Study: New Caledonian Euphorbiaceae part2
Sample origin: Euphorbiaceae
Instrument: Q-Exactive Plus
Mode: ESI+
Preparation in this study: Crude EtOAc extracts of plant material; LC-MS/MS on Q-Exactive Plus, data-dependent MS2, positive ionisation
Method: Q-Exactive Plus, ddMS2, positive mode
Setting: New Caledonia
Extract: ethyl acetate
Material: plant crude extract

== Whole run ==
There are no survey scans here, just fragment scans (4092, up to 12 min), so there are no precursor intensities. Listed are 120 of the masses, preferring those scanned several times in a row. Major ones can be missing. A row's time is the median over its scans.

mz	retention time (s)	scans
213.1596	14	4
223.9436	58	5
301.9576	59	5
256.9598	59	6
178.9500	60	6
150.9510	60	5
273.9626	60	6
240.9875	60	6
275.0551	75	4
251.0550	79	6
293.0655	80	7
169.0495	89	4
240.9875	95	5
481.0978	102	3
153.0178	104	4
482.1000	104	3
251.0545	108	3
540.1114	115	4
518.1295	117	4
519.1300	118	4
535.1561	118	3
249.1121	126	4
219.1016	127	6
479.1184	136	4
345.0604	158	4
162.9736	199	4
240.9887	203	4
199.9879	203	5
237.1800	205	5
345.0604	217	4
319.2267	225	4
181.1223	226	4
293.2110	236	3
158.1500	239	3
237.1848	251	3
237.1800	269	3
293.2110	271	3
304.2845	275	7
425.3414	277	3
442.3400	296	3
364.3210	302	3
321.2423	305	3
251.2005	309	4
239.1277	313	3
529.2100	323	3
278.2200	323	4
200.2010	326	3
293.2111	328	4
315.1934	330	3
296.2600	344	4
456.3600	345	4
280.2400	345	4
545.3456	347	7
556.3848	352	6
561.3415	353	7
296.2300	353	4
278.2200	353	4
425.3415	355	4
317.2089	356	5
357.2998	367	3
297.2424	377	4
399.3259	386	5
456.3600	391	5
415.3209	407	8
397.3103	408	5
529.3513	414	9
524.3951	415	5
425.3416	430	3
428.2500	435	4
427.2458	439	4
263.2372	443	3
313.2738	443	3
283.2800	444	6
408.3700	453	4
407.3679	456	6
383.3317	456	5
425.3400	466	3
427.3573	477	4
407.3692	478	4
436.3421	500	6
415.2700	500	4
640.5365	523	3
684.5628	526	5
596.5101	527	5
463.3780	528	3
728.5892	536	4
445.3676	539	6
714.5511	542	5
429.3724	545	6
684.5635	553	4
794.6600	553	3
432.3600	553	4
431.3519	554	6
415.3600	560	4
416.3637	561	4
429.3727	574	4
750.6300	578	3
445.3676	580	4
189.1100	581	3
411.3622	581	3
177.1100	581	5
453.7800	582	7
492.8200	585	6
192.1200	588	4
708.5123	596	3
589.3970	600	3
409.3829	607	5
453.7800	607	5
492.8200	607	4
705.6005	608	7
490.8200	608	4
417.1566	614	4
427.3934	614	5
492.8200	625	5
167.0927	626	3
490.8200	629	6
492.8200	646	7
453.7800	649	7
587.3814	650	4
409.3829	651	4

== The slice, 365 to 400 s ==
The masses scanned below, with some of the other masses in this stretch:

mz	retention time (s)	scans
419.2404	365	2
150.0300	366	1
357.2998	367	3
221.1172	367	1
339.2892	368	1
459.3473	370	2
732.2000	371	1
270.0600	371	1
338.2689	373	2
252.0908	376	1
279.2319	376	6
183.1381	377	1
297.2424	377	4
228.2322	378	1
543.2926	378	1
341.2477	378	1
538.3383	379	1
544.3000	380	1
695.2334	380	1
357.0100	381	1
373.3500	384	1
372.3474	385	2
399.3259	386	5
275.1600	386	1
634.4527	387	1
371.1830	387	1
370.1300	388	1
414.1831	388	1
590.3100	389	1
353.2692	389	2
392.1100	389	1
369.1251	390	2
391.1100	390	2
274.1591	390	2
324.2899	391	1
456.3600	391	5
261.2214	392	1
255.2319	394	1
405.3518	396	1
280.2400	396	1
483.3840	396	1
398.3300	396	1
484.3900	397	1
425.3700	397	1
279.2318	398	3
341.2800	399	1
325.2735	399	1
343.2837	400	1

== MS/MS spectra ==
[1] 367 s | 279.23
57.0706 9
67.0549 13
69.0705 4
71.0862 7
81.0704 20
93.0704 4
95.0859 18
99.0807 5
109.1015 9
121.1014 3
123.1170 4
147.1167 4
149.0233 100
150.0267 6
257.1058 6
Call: Small ions: 71.0862 C5H11+, 67.0549 C5H7+.

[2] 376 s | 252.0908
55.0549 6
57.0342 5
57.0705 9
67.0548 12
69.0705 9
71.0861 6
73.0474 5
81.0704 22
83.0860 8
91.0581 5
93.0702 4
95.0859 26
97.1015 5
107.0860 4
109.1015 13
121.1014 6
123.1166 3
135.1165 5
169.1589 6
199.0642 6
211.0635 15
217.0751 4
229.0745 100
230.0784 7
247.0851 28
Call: Small ions: 109.1015 C8H13+, 95.0859 C7H11+, 81.0704 C6H9+, 69.0705 C5H9+, 67.0548 C5H7+.

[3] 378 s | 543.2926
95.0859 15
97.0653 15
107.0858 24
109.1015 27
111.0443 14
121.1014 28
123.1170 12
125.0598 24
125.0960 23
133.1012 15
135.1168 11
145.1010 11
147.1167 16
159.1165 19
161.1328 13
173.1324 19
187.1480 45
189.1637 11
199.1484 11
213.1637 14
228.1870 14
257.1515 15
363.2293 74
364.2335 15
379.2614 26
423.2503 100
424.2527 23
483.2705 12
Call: Small ions: 173.1324 C13H17+, 125.0960 C8H13O+, 125.0598 C7H9O2+, 109.1015 C8H13+, 107.0858 C8H11+.

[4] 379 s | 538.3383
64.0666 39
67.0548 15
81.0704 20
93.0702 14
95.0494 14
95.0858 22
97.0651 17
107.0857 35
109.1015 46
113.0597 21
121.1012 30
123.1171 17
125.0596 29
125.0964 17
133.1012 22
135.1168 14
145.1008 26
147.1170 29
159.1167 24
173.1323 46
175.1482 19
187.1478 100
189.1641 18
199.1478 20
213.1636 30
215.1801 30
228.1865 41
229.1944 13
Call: Small ions: 173.1323 C13H17+, 147.1170 C11H15+, 125.0596 C7H9O2+, 109.1015 C8H13+, 107.0857 C8H11+.

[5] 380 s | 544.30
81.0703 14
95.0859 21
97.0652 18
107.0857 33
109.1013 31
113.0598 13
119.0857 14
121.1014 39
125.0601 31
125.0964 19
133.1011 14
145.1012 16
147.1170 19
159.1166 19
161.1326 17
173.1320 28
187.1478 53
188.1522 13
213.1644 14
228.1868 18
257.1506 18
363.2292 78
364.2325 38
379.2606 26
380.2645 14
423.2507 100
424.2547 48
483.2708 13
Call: Small ions: 125.0964 C8H13O+, 125.0601 C7H9O2+, 109.1013 C8H13+, 107.0857 C8H11+, 95.0859 C7H11+.

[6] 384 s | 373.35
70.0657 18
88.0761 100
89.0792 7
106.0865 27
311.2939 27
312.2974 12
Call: Tentatively the lipid FA 18:0 amide of diethanolamine (C22H45NO3, [M+H]+). What was isolated is the M+1 isotope of that ion.

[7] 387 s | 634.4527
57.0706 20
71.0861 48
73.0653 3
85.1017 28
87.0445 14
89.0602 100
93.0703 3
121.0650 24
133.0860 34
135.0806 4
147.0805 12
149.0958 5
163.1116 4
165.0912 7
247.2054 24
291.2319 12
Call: [M+NH4]+ of Nonoxynol-9 (C33H60O10); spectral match. CCCCCCCCCc1ccc(OCCOCCOCCOCCOCCOCCOCCOCCOCCO)cc1

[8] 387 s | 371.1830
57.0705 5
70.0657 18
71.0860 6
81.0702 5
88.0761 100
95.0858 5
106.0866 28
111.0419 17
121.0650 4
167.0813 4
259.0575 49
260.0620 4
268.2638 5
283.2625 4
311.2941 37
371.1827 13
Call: Small ions: 106.0866 C4H12NO2+, 88.0761 C4H10NO+, 71.0860 C5H11+, 70.0657 C4H8N+.

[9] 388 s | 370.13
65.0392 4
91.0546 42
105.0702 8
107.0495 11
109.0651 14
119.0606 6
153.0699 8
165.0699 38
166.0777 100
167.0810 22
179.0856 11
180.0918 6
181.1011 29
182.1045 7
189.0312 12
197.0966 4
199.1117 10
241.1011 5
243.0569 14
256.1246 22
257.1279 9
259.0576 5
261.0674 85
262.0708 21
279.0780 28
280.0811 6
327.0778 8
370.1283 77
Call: Small ions: 119.0606 C7H7N2+, 109.0651 C7H9O+, 107.0495 C7H7O+, 105.0702 C8H9+, 91.0546 C7H7+.

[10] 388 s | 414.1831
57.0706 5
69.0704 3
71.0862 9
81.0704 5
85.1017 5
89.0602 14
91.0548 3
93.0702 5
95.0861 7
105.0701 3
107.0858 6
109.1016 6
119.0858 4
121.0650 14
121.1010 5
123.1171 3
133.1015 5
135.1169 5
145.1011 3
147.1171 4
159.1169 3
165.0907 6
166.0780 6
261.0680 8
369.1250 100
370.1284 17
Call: Small ions: 121.0650 C8H9O+, 107.0858 C8H11+, 95.0861 C7H11+, 89.0602 C4H9O2+, 71.0862 C5H11+.

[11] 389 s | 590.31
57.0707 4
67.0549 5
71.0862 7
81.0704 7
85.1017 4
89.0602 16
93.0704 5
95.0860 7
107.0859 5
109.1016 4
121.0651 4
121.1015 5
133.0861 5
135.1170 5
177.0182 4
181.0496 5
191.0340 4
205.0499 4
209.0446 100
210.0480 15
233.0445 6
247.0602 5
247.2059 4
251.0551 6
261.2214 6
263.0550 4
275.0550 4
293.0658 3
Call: Small ions: 107.0859 C8H11+, 95.0860 C7H11+, 89.0602 C4H9O2+, 81.0704 C6H9+, 71.0862 C5H11+.

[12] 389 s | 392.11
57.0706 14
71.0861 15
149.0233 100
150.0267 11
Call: Small ions: 71.0861 C5H11+.

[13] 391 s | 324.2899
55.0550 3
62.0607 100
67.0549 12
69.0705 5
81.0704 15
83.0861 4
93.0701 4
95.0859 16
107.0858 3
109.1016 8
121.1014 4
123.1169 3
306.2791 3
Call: [M+H]+ of NAE 18:2, C20H37NO2; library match, given at the level the spectrum supports.

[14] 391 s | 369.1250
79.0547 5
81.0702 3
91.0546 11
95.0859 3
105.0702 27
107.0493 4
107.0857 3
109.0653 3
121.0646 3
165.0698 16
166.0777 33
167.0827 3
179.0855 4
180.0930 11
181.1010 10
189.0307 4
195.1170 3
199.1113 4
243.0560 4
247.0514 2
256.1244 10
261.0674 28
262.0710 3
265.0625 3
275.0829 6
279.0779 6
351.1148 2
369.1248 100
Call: Formula C21H21O4P, ion [M+H]+. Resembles Tris(4-methylphenyl) phosphate (Cc1ccc(OP(=O)(Oc2ccc(C)cc2)Oc2ccc(C)cc2)cc1) but not peak for peak; possibly an isomer. Could also be Tri-o-tolyl phosphate (Cc1ccccc1OP(=O)(Oc1ccccc1C)Oc1ccccc1C).

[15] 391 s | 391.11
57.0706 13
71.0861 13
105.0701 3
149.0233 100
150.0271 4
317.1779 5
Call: Small ions: 71.0861 C5H11+.

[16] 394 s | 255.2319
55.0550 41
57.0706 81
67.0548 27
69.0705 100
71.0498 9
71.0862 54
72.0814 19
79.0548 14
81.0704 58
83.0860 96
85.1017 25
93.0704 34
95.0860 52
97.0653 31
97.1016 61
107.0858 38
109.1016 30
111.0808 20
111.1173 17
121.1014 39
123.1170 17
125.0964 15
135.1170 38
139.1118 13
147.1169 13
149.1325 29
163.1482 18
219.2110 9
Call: Small ions: 97.1016 C7H13+, 83.0860 C6H11+, 81.0704 C6H9+, 71.0862 C5H11+, 69.0705 C5H9+.

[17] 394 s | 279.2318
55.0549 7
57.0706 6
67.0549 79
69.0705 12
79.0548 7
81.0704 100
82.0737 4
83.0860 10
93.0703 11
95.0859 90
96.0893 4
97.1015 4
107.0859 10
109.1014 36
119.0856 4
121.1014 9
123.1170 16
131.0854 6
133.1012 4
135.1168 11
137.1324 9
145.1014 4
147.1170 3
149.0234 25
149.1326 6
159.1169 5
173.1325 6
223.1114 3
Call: [M+H-H2O]+ of FA 18:2;O, C18H32O3; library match, given at the level the spectrum supports.

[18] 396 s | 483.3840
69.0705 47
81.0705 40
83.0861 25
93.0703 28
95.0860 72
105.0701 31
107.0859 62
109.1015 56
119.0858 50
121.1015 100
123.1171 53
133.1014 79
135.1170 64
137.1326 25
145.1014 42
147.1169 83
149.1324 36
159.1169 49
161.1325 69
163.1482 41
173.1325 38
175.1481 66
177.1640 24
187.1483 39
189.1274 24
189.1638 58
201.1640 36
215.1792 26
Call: [M+H]+ of C32H50O3; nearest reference C=C(C)C1CCC2(COC(C)=O)CCC3(C)C(CCC4C5(C)CCC(=O)C(C)(C)C5CCC43C)C12, or a close isomer.

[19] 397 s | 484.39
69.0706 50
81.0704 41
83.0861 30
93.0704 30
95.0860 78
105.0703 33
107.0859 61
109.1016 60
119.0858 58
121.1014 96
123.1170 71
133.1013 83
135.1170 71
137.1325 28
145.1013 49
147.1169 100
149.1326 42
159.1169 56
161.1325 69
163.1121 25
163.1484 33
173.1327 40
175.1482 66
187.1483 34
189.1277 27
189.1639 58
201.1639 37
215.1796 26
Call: Small ions: 147.1169 C11H15+, 135.1170 C10H15+, 133.1013 C10H13+, 123.1170 C9H15+, 95.0860 C7H11+.

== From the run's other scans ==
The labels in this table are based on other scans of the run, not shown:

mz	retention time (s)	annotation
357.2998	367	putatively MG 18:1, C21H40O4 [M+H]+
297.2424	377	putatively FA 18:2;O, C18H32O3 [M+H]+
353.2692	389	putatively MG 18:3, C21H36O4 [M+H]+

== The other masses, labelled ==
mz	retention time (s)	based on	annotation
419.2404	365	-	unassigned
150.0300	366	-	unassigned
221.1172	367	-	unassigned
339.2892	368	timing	probably [M+H-H2O]+ of the molecule that gives 357.2998 (putatively MG 18:1)
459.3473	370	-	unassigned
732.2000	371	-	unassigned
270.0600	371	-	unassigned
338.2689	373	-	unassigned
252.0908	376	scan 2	unassigned
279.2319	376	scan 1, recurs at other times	unassigned (perhaps background, or a peak's tail)
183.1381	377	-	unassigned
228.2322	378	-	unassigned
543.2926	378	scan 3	unassigned
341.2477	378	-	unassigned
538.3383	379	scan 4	unassigned
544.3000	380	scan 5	unassigned
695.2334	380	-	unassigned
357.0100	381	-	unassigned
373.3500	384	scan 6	perhaps an isotope peak of C22H46NO3+
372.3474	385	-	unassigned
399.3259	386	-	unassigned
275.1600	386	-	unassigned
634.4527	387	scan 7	putatively Nonoxynol-9, C33H60O10 [M+NH4]+, usually a lab contaminant
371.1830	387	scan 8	unassigned
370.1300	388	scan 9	unassigned
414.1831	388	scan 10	unassigned
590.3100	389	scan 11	unassigned
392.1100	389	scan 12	unassigned
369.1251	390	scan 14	tentatively Tris(4-methylphenyl) phosphate or an isomer, C21H21O4P [M+H]+, usually a lab contaminant
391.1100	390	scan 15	unassigned
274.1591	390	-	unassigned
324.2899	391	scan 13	putatively NAE 18:2, C20H37NO2 [M+H]+
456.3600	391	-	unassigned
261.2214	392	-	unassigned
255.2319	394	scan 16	unassigned
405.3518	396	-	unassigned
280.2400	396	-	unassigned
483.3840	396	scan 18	tentatively C=C(C)C1CCC2(COC(C)=O)CCC3(C)C(CCC4C5(C)CCC(=O)C(C)(C)C5CCC43C)C12 or an isomer, C32H50O3 [M+H]+
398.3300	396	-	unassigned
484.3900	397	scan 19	unassigned
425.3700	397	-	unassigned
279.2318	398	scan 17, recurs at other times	putatively FA 18:2;O, C18H32O3 [M+H-H2O]+ (perhaps background, or a peak's tail)
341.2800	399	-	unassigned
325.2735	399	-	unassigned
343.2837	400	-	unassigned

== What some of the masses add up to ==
- At 367 s, 2 masses probably come from one molecule, putatively MG 18:1 (C21H40O4): 357.2998 [M+H]+ and 339.2892 [M+H-H2O]+.